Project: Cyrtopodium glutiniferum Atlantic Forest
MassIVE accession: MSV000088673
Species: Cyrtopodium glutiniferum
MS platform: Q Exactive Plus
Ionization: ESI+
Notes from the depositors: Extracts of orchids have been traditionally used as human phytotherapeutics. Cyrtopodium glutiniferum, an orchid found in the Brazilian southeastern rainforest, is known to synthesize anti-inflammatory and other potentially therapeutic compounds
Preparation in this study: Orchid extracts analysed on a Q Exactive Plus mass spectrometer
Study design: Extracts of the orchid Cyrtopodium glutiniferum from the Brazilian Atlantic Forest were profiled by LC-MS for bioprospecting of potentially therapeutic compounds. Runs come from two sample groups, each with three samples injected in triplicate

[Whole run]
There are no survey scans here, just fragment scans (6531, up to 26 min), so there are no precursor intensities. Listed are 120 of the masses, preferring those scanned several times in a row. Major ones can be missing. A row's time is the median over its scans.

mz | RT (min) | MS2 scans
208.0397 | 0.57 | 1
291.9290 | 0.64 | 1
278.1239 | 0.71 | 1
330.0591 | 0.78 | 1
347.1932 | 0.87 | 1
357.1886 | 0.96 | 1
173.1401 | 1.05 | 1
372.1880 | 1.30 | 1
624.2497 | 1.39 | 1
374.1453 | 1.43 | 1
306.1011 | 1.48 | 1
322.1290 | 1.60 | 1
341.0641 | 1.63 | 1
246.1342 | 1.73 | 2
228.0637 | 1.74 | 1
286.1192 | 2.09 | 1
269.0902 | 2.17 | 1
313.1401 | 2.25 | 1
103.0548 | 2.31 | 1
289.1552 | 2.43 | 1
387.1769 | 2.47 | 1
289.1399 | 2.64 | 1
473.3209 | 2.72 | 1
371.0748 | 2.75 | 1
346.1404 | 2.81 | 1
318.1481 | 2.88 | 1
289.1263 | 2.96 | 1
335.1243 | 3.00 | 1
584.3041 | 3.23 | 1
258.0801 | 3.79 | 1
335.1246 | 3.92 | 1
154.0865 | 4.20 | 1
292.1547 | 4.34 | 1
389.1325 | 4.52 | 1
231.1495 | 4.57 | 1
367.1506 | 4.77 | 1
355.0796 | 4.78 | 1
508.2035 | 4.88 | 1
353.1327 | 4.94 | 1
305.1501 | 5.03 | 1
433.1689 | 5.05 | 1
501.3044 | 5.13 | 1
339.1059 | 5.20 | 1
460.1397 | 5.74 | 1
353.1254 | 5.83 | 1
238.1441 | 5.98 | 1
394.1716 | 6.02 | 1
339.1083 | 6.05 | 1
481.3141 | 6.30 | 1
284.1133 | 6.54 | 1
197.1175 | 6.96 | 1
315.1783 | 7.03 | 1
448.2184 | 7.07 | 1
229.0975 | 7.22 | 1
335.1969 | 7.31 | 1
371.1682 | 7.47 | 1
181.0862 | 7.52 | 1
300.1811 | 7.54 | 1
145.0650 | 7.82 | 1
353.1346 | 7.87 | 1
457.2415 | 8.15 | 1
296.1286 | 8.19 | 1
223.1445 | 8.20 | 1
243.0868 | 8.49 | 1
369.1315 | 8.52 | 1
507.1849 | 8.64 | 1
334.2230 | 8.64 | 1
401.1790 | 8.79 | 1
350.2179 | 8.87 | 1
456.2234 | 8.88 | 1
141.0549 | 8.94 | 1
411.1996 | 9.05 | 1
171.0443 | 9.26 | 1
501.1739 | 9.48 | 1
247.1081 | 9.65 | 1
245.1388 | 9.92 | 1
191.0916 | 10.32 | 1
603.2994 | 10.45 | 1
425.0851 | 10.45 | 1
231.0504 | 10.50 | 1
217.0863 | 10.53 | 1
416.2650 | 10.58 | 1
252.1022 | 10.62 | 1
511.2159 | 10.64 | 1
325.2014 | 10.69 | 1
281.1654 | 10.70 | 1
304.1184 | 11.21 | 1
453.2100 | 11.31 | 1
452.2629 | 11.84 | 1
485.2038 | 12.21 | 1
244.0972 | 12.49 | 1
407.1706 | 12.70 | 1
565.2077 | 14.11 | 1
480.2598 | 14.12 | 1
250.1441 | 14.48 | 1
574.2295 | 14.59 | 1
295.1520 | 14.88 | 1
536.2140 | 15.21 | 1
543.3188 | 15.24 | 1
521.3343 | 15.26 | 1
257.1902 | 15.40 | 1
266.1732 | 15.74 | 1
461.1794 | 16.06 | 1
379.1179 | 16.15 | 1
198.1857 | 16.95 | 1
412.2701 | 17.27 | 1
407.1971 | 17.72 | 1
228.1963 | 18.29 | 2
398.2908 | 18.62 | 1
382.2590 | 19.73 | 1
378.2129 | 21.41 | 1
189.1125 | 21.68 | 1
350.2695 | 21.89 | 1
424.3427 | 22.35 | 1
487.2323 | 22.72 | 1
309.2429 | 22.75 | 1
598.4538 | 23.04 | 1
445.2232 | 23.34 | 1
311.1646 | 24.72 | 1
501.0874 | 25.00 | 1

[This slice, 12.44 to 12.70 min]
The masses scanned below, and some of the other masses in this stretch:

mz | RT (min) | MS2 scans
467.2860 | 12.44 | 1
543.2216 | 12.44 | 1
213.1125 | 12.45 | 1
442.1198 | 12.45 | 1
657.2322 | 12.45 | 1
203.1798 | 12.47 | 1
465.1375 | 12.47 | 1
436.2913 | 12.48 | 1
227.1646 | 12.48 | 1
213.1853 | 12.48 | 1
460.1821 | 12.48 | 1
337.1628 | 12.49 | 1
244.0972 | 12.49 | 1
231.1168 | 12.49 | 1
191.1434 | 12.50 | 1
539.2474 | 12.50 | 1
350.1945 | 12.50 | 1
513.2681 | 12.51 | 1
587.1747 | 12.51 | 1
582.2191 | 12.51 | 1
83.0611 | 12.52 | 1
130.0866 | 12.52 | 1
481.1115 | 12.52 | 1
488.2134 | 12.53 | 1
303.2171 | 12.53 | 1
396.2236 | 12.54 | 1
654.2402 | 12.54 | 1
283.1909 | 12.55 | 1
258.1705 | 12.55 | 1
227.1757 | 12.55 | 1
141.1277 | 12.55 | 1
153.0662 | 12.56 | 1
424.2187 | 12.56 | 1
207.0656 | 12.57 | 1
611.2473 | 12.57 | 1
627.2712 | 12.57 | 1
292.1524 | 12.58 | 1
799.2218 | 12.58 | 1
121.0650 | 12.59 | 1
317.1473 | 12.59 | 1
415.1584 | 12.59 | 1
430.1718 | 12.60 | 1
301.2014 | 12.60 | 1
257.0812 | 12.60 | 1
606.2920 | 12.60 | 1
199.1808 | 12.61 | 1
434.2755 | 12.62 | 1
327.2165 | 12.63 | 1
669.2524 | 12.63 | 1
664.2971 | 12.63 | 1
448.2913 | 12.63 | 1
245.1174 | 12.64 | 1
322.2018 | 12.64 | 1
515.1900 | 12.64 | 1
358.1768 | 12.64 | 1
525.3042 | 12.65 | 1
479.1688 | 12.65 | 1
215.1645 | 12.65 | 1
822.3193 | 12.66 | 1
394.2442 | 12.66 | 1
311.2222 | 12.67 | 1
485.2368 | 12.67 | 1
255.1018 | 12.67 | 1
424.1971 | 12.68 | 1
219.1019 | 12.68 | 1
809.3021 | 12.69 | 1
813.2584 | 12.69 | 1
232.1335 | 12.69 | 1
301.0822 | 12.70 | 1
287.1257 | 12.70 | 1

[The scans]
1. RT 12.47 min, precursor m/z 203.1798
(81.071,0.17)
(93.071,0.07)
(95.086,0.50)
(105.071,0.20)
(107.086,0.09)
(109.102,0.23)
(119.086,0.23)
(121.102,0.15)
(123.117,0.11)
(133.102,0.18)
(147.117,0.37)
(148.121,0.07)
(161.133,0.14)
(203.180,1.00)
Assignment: Ion formula C15H23+; adduct and structure open. (p = 1.00).
Peak assignments:
203.180 = C15H23+ (precursor)
161.133 = C12H17+
147.117 = C11H15+
133.102 = C10H13+
123.117 = C9H15+
121.102 = C9H13+
119.086 = C9H11+
109.102 = C8H13+
107.086 = C8H11+
105.071 = C8H9+
95.086 = C7H11+
93.071 = C7H9+
81.071 = C6H9+

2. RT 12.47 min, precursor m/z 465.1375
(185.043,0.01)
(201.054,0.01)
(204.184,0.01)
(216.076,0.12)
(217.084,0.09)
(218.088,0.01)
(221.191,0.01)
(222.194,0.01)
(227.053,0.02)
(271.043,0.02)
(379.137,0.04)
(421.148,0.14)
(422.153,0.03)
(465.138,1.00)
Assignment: Ion C20H26NaO11+, likely [M+Na]+ of C20H26O11; structure open. (p = 0.93).
Chance of each structure for C20H26O11 [M+Na]+:
CC=Cc1cc(OC)c(OC2OC(COC(=O)CC(=O)O)C(O)C(O)C2O)c(OC)c1 (in silico) (18%)
not listed (82%)
Peak assignments:
465.138 = C20H26NaO11+ (precursor)
421.148 = C19H26NaO9+
379.137 = C17H24NaO8+
271.043 = C9H12NaO8+
227.053 = C8H12NaO6+
217.084 = C11H14NaO3+
216.076 = C11H13NaO3+•
201.054 = C10H10NaO3+
185.043 = C6H10NaO5+

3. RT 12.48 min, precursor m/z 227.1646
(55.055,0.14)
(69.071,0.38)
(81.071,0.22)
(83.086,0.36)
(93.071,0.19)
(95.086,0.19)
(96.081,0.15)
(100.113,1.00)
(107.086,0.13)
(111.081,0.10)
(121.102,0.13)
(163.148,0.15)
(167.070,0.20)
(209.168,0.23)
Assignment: Ion C13H23O3+, likely [M+H]+ of C13H22O3; structure open. (p = 0.77).
Peak assignments:
163.148 = C12H19+
121.102 = C9H13+
111.081 = C7H11O+
107.086 = C8H11+
95.086 = C7H11+
93.071 = C7H9+
83.086 = C6H11+
81.071 = C6H9+
69.071 = C5H9+
55.055 = C4H7+

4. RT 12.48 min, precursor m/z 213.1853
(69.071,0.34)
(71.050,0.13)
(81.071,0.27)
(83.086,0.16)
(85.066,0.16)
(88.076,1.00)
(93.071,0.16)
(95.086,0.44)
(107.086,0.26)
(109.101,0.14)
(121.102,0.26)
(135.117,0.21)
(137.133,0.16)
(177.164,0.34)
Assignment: Ion C13H25O2+, likely [M+H]+ of C13H24O2; structure open. (p = 0.88).
Peak assignments:
177.164 = C13H21+
137.133 = C10H17+
135.117 = C10H15+
109.101 = C8H13+
107.086 = C8H11+
95.086 = C7H11+
93.071 = C7H9+
85.066 = C5H9O+
83.086 = C6H11+
81.071 = C6H9+
71.050 = C4H7O+
69.071 = C5H9+

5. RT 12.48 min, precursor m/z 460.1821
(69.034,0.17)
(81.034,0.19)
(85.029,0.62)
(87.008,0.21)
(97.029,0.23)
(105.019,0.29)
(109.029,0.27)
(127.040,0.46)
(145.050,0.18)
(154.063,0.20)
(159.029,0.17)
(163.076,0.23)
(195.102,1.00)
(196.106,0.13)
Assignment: Appears at about the same time as scan 2, and the two masses fit one molecule, C20H26O11, as [M+Na]+ there and [M+NH4]+ here. So this ion is probably C20H30NO11+.
Chance of each structure for C20H26O11 [M+NH4]+:
C=CCc1cc(OC)c(OC2OC(COC(=O)CC(=O)O)C(O)C(O)C2O)c(OC)c1 (in silico) (11%)
not listed (89%)
Peak assignments:
195.102 = C11H15O3+
163.076 = C10H11O2+
159.029 = C6H7O5+
154.063 = C8H10O3+•
145.050 = C6H9O4+
127.040 = C6H7O3+
109.029 = C6H5O2+
105.019 = C3H5O4+
97.029 = C5H5O2+
87.008 = C3H3O3+
85.029 = C4H5O2+
81.034 = C5H5O+
69.034 = C4H5O+

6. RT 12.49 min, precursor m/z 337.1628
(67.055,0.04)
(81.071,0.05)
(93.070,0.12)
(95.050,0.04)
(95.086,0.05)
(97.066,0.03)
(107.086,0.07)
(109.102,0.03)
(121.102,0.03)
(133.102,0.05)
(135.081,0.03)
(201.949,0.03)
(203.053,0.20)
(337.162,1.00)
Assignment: Ion C16H26NaO6+, likely [M+Na]+ of C16H26O6; structure open. (p = 0.72).
Peak assignments:
337.162 = C16H26NaO6+ (precursor)
203.053 = C6H12NaO6+
135.081 = C9H11O+
133.102 = C10H13+
121.102 = C9H13+
109.102 = C8H13+
107.086 = C8H11+
97.066 = C6H9O+
95.086 = C7H11+
95.050 = C6H7O+
93.070 = C7H9+
81.071 = C6H9+
67.055 = C5H7+

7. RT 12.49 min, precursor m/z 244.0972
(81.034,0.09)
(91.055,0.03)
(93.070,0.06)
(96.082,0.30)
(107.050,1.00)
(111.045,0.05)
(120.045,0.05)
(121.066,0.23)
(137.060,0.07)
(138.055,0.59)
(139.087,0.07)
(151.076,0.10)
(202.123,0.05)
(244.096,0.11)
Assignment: Ion C14H14NO3+, likely [M+H]+ of C14H13NO3; structure open. (p = 0.97).
Chance of each structure for C14H13NO3 [M+H]+:
(4-hydroxyphenyl)methyl 4-aminobenzoate, Nc1ccc(C(=O)OCc2ccc(O)cc2)cc1 (5%)
4-[(2-hydroxyphenyl)methylamino]benzoic acid, O=C(O)c1ccc(NCc2ccccc2O)cc1 (4%)
4-[(4-hydroxyphenyl)methylamino]benzoic acid, O=C(O)c1ccc(NCc2ccc(O)cc2)cc1 (4%)
not listed (87%)
Peak assignments:
244.096 = C14H14NO3+ (precursor)
151.076 = C9H11O2+
138.055 = C7H8NO2+
137.060 = C8H9O2+
121.066 = C8H9O+
120.045 = C7H6NO+
111.045 = C6H7O2+
107.050 = C7H7O+
96.082 = C6H10N+
93.070 = C7H9+
81.034 = C5H5O+

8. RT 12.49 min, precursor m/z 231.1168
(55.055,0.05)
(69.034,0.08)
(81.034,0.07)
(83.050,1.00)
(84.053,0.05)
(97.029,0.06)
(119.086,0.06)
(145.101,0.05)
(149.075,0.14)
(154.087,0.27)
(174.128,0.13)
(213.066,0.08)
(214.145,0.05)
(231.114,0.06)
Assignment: Ion C10H19N2O2S+, likely [M+H]+ of C10H18N2O2S; structure open. (p = 0.81).
Peak assignments:
154.087 = C8H12NO2+
149.075 = C5H13N2OS+
119.086 = C9H11+
97.029 = C5H5O2+
83.050 = C5H7O+
81.034 = C5H5O+
69.034 = C4H5O+
55.055 = C4H7+

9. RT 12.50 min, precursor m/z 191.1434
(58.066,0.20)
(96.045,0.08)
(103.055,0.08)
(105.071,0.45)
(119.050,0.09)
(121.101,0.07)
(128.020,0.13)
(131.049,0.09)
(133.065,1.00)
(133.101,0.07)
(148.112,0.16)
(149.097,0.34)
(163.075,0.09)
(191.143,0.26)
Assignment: Ion formula C13H19O+; adduct and structure open. (p = 1.00).
Peak assignments:
191.143 = C13H19O+ (precursor)
149.097 = C10H13O+
133.101 = C10H13+
133.065 = C9H9O+
121.101 = C9H13+
119.050 = C8H7O+
105.071 = C8H9+
103.055 = C8H7+

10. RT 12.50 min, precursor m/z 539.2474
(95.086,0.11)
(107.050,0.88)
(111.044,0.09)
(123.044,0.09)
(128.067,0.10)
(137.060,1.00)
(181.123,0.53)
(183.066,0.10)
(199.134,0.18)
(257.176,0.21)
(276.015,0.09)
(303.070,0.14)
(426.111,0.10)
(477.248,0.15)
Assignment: Ion C25H40NaO11+, likely [M+Na]+ of C25H40O11; structure open. (p = 0.92).
Chance of each structure for C25H40O11 [M+Na]+:
CC1=CC(=O)CC(C)(C)C1CCC(C)OC1OC(CO)C(O)C(OC(=O)CC(C)(O)CC(=O)O)C1O (11%)
CC1=CC(=O)CC(C)(C)C1CCC(C)OC1OC(COC(=O)CC(C)(O)CC(=O)O)C(O)C(O)C1O (in silico) (4%)
not listed (85%)
Peak assignments:
477.248 = C24H38NaO8+
303.070 = C10H16NaO9+
257.176 = C14H25O4+
199.134 = C11H19O3+
183.066 = C9H11O4+
181.123 = C11H17O2+
137.060 = C8H9O2+
123.044 = C7H7O2+
111.044 = C6H7O2+
107.050 = C7H7O+
95.086 = C7H11+

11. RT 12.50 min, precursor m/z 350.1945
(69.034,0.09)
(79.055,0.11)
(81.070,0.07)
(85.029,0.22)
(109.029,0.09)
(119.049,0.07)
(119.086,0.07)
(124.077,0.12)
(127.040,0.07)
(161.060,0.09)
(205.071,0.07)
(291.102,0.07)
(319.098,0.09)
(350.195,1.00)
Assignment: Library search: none. No formula scored well. Fragments with one fitting formula: 127.040 C6H7O3+, 124.077 C7H10NO+, 119.086 C9H11+, 109.029 C6H5O2+, 85.029 C4H5O2+, 81.070 C6H9+, 79.055 C6H7+.

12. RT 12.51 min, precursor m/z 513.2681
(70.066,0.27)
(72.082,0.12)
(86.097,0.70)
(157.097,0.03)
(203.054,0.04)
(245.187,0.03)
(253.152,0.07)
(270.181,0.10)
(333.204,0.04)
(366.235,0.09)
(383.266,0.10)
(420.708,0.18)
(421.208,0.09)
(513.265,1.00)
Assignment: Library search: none. No formula scored well. Fragments with one fitting formula: 86.097 C5H12N+, 72.082 C4H10N+.

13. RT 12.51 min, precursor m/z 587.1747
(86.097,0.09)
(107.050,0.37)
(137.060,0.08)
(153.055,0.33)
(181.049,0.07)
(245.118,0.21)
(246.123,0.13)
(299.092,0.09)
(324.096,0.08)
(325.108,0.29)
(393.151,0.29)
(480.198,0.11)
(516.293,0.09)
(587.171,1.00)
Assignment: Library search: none. No formula scored well. Fragments with one fitting formula: 107.050 C7H7O+, 86.097 C5H12N+.

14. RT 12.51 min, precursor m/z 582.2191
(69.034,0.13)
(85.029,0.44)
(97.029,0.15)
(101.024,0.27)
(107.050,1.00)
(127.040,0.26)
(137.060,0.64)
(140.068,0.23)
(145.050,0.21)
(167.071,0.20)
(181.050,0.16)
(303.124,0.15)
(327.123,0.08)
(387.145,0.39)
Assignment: Ion C27H36NO13+, likely [M+NH4]+ of C27H32O13; structure open. (p = 0.96).
Peak assignments:
387.145 = C21H23O7+
303.124 = C17H19O5+
181.050 = C9H9O4+
167.071 = C9H11O3+
145.050 = C6H9O4+
137.060 = C8H9O2+
127.040 = C6H7O3+
107.050 = C7H7O+
101.024 = C4H5O3+
97.029 = C5H5O2+
85.029 = C4H5O2+
69.034 = C4H5O+

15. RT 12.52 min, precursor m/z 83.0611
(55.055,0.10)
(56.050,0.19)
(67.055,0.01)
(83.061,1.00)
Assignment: Ion formula probably C4H7N2+. (p = 0.83).
Chance of each structure for C4H6N2 [M+H]+:
Fomepizole, Cc1cn[nH]c1 (9%)
4-methylimidazole, Cc1cnc[nH]1 (7%)
1-Methylimidazole, Cn1ccnc1 (5%)
2-Methylimidazole, Cc1ncc[nH]1 (4%)
not listed (75%)
Peak assignments:
83.061 = C4H7N2+ (precursor)
56.050 = C3H6N+

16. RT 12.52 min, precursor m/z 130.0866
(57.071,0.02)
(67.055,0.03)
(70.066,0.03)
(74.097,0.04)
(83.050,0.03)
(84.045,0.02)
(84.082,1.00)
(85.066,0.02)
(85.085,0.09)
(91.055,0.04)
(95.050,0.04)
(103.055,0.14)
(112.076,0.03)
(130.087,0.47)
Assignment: Ion C6H12NO2+, likely [M+H]+ of C6H11NO2; structure open. (p = 0.91).
Peak assignments:
130.087 = C6H12NO2+ (precursor)
95.050 = C6H7O+
84.082 = C5H10N+

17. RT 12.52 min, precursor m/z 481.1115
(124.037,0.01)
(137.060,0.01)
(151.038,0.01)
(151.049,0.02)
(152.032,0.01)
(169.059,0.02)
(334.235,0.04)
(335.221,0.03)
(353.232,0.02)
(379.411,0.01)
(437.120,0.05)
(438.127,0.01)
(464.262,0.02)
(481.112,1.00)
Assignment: Comes out with scan 2, and the two masses fit one molecule, C20H26O11, as [M+Na]+ there and [M+K]+ here. That would make the ion C20H26KO11+.

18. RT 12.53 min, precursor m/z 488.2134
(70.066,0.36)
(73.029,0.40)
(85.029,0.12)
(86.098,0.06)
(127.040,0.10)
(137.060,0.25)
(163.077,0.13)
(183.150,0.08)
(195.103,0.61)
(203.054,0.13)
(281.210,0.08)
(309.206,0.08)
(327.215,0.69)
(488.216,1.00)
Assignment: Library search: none. No formula scored well. Fragments with one fitting formula: 127.040 C6H7O3+, 85.029 C4H5O2+.

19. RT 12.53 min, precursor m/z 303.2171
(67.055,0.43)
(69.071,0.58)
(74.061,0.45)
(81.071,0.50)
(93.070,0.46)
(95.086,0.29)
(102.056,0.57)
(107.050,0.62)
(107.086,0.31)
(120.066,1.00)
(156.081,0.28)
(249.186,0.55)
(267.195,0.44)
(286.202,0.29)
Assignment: Ion C16H31O5+, likely [M+H]+ of C16H30O5; structure open. (p = 0.77).
Peak assignments:
249.186 = C16H25O2+
107.086 = C8H11+
107.050 = C7H7O+
95.086 = C7H11+
93.070 = C7H9+
81.071 = C6H9+
69.071 = C5H9+
67.055 = C5H7+

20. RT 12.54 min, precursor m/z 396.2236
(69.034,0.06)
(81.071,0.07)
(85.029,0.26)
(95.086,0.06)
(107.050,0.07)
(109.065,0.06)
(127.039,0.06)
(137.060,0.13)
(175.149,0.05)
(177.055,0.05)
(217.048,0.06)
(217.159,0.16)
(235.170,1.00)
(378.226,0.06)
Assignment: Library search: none. Formula candidates: C17H34NO9+ 0.60. The first would be C17H30O9 as [M+NH4]+. Assuming C17H34NO9+: peaks explained: 235.170 C15H23O2+, 217.159 C15H21O+, 177.055 C10H9O3+, 175.149 C13H19+, 137.060 C8H9O2+, 127.039 C6H7O3+, 109.065 C7H9O+, 107.050 C7H7O+, 95.086 C7H11+, 85.029 C4H5O2+, 81.071 C6H9+, 69.034 C4H5O+.

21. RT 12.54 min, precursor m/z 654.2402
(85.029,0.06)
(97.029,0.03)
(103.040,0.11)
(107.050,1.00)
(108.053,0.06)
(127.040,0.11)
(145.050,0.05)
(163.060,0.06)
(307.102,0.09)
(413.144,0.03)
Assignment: Ion C30H40NO15+, likely [M+NH4]+ of C30H36O15; structure open. (p = 0.96).
Peak assignments:
145.050 = C6H9O4+
127.040 = C6H7O3+
107.050 = C7H7O+
103.040 = C4H7O3+
85.029 = C4H5O2+

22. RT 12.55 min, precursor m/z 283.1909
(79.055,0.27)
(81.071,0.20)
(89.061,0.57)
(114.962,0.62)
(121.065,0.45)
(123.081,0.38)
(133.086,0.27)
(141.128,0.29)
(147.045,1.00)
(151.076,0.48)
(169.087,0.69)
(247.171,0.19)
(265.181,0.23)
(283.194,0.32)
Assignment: Ion C16H27O4+, likely [M+H]+ of C16H26O4; structure open. (p = 0.98).
Peak assignments:
283.194 = C16H27O4+ (precursor)
265.181 = C16H25O3+
247.171 = C16H23O2+
169.087 = C9H13O3+
151.076 = C9H11O2+
147.045 = C9H7O2+
141.128 = C9H17O+
123.081 = C8H11O+
121.065 = C8H9O+
81.071 = C6H9+
79.055 = C6H7+

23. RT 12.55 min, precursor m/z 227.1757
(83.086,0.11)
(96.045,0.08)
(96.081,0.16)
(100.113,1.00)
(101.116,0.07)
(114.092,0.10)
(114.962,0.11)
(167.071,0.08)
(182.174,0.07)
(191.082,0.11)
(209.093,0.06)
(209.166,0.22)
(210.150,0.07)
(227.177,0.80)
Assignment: Ion formula C12H23N2O2+; adduct and structure open. (p = 0.95).
Peak assignments:
227.177 = C12H23N2O2+ (precursor)
210.150 = C12H20NO2+
209.166 = C12H21N2O+
114.092 = C6H12NO+
100.113 = C6H14N+
96.081 = C6H10N+
96.045 = C5H6NO+
83.086 = C6H11+

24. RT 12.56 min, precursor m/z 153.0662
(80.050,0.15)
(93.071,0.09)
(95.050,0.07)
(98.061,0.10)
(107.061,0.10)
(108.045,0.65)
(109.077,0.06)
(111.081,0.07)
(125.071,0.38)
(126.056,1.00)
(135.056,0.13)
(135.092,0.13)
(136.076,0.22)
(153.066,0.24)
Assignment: Ion formula C7H9N2O2+; adduct and structure open. (p = 0.99).
Peak assignments:
153.066 = C7H9N2O2+ (precursor)
135.056 = C7H7N2O+
126.056 = C6H8NO2+
125.071 = C6H9N2O+
109.077 = C6H9N2+
108.045 = C6H6NO+
107.061 = C6H7N2+
98.061 = C5H8NO+
95.050 = C6H7O+
80.050 = C5H6N+

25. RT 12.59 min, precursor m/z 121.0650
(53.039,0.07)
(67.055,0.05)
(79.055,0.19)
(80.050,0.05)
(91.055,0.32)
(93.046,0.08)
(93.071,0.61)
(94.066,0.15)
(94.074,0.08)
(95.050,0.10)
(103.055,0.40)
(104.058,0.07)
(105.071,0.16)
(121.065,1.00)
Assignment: Ion formula C8H9O+; adduct and structure open. (p = 1.00). Likely class: Benzene and substituted derivatives. May be an in-source fragment.
Peak assignments:
121.065 = C8H9O+ (precursor)
103.055 = C8H7+
95.050 = C6H7O+
93.071 = C7H9+
91.055 = C7H7+
79.055 = C6H7+
67.055 = C5H7+
53.039 = C4H5+

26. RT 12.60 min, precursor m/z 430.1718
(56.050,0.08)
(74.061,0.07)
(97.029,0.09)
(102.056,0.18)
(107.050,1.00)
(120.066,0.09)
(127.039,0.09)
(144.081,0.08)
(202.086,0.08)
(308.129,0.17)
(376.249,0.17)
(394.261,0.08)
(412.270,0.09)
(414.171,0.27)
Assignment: Ion formula probably C19H28NO10+. (p = 0.78).
Peak assignments:
144.081 = C10H10N+
127.039 = C6H7O3+
120.066 = C4H10NO3+
107.050 = C7H7O+
102.056 = C4H8NO2+
97.029 = C5H5O2+
74.061 = C3H8NO+
56.050 = C3H6N+

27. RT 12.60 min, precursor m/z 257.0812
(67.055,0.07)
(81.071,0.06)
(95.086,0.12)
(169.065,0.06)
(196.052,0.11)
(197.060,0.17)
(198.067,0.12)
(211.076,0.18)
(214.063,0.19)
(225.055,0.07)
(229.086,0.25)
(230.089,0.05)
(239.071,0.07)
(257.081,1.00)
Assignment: Ion formula C15H13O4+; adduct and structure open. (p = 1.00).
Peak assignments:
257.081 = C15H13O4+ (precursor)
239.071 = C15H11O3+
229.086 = C14H13O3+
225.055 = C14H9O3+
214.063 = C13H10O3+•
211.076 = C14H11O2+
197.060 = C13H9O2+
196.052 = C13H8O2+•
169.065 = C12H9O+
67.055 = C5H7+

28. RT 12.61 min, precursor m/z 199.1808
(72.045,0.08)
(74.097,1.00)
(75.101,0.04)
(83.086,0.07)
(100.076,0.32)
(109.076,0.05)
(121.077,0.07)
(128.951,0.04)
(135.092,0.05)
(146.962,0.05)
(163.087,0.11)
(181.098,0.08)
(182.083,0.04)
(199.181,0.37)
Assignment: Ion C11H23N2O+, likely [M+H]+ of C11H22N2O; structure open. (p = 0.97).
Chance of each structure for C11H22N2O [M+H]+:
3-cyclohexyl-1,1-diethylurea, CCN(CC)C(=O)NC1CCCCC1 (17%)
3-(cyclopentylmethyl)-1,1-diethylurea, CCN(CC)C(=O)NCC1CCCC1 (5%)
not listed (78%)
Peak assignments:
199.181 = C11H23N2O+ (precursor)
109.076 = C6H9N2+
100.076 = C5H10NO+
83.086 = C6H11+
74.097 = C4H12N+
72.045 = C3H6NO+

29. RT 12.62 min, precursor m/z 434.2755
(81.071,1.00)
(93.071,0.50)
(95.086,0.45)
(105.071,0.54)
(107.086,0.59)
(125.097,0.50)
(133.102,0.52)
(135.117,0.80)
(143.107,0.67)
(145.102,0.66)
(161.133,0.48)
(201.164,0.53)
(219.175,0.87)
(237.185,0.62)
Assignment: Ion C21H40NO8+, likely [M+NH4]+ of C21H36O8; structure open. (p = 0.99).
Peak assignments:
237.185 = C15H25O2+
219.175 = C15H23O+
201.164 = C15H21+
161.133 = C12H17+
145.102 = C11H13+
143.107 = C8H15O2+
135.117 = C10H15+
133.102 = C10H13+
125.097 = C8H13O+
107.086 = C8H11+
105.071 = C8H9+
95.086 = C7H11+
93.071 = C7H9+
81.071 = C6H9+

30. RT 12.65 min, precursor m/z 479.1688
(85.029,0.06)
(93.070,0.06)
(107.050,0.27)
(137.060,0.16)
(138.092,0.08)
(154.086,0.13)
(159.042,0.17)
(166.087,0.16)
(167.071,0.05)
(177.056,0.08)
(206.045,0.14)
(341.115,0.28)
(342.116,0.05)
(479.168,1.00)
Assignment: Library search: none. No formula scored well. Fragments with one fitting formula: 167.071 C9H11O3+, 107.050 C7H7O+, 93.070 C7H9+, 85.029 C4H5O2+.

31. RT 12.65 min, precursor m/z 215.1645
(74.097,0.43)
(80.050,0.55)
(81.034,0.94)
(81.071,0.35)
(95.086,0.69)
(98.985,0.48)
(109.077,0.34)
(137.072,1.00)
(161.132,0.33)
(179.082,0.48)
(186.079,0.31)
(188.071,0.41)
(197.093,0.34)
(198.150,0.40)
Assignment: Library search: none. No formula scored well. Neutral losses: 3 H2O to 161.132. Fragments with one fitting formula: 95.086 C7H11+, 81.071 C6H9+.

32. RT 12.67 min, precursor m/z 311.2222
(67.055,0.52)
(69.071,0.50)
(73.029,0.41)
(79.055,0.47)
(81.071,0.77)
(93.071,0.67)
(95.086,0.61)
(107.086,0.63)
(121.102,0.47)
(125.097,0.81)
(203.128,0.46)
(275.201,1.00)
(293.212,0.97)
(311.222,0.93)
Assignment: Ion formula C18H31O4+; adduct and structure open. (p = 1.00).
Peak assignments:
311.222 = C18H31O4+ (precursor)
293.212 = C18H29O3+
275.201 = C18H27O2+
203.128 = C10H19O4+
125.097 = C8H13O+
121.102 = C9H13+
107.086 = C8H11+
95.086 = C7H11+
93.071 = C7H9+
81.071 = C6H9+
79.055 = C6H7+
73.029 = C3H5O2+
69.071 = C5H9+
67.055 = C5H7+

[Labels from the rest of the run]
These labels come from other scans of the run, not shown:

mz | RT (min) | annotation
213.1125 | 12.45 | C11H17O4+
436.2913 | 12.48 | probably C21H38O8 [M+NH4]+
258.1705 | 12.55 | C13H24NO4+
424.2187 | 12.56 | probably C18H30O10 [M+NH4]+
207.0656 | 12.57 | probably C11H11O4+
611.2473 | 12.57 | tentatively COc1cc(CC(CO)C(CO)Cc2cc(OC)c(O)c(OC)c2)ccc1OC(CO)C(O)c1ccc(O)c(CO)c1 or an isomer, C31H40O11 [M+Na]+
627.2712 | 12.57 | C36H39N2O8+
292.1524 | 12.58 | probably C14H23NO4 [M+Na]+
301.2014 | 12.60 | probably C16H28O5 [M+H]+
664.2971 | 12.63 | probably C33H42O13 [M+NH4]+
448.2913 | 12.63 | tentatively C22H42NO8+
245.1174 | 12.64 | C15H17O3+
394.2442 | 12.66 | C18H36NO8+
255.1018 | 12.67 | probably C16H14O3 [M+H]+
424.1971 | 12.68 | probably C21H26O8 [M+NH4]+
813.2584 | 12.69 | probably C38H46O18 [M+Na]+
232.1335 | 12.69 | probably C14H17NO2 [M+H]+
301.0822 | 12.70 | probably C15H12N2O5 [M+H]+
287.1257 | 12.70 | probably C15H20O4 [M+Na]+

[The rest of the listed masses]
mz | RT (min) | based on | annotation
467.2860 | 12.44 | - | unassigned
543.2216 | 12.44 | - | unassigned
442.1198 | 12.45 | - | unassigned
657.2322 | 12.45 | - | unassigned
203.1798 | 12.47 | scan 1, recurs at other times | C15H23+ (perhaps background, or a peak's tail)
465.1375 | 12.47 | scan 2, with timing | probably [M+Na]+ of the molecule that gives 460.1821 (C20H26O11)
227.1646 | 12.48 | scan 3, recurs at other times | probably C13H22O3 [M+H]+ (perhaps background, or a peak's tail)
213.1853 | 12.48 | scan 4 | probably C13H24O2 [M+H]+
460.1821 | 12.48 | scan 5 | probably C20H26O11 [M+NH4]+
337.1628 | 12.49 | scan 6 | probably C16H26O6 [M+Na]+
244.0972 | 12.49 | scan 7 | probably C14H13NO3 [M+H]+
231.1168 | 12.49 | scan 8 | probably C10H18N2O2S [M+H]+
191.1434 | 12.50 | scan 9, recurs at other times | C13H19O+ (perhaps background, or a peak's tail)
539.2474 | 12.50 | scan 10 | probably C25H40O11 [M+Na]+
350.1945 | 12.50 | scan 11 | unassigned
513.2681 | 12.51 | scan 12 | unassigned
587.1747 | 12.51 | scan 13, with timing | probably [M+Na]+ of the molecule that gives 582.2191 (C27H32O13)
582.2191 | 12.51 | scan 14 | probably C27H32O13 [M+NH4]+
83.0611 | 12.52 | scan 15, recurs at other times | tentatively C4H7N2+ (perhaps background, or a peak's tail)
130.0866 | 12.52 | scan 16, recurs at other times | probably C6H11NO2 [M+H]+ (perhaps background, or a peak's tail)
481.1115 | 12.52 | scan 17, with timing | probably [M+K]+ of the molecule that gives 460.1821 (C20H26O11)
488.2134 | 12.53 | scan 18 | unassigned
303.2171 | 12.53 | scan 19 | probably C16H30O5 [M+H]+
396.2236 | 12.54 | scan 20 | unassigned
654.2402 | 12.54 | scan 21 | probably C30H36O15 [M+NH4]+
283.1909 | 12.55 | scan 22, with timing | probably [M+H-H2O]+ of the molecule that gives 301.2014 (C16H28O5)
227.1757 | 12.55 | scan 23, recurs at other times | C12H23N2O2+ (perhaps background, or a peak's tail)
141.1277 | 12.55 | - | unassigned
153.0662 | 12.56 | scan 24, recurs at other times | C7H9N2O2+ (perhaps background, or a peak's tail)
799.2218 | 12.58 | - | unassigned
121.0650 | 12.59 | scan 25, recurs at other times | C8H9O+ (perhaps background, or a peak's tail)
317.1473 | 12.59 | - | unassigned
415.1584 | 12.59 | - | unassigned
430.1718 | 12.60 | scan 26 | tentatively C19H28NO10+
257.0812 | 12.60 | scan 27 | C15H13O4+
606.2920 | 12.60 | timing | probably [M+NH4]+ of the molecule that gives 611.2473 (C31H40O11)
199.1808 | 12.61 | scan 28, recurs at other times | probably C11H22N2O [M+H]+ (perhaps background, or a peak's tail)
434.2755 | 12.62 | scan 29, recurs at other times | probably C21H36O8 [M+NH4]+ (perhaps background, or a peak's tail)
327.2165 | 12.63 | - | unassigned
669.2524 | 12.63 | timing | probably [M+Na]+ of the molecule that gives 664.2971 (C33H42O13)
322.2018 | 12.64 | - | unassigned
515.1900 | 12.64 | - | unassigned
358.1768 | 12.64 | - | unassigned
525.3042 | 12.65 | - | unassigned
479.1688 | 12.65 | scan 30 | unassigned
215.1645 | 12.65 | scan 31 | unassigned
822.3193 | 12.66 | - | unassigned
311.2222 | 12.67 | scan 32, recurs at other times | C18H31O4+ (perhaps background, or a peak's tail)
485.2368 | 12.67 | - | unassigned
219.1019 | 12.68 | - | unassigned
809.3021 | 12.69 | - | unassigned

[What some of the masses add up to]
- At 12.48 min, 3 masses probably come from one molecule, C20H26O11: 460.1821 [M+NH4]+, 465.1375 [M+Na]+ and 481.1115 [M+K]+.
- At 12.51 min, 2 masses probably come from one molecule, C27H32O13: 582.2191 [M+NH4]+ and 587.1747 [M+Na]+.
- At 12.57 min, 2 masses probably come from one molecule, tentatively COc1cc(CC(CO)C(CO)Cc2cc(OC)c(O)c(OC)c2)ccc1OC(CO)C(O)c1ccc(O)c(CO)c1 or an isomer (C31H40O11): 611.2473 [M+Na]+ and 606.2920 [M+NH4]+.
- At 12.60 min, 2 masses probably come from one molecule, C16H28O5: 301.2014 [M+H]+ and 283.1909 [M+H-H2O]+.
- At 12.63 min, 2 masses probably come from one molecule, C33H42O13: 664.2971 [M+NH4]+ and 669.2524 [M+Na]+.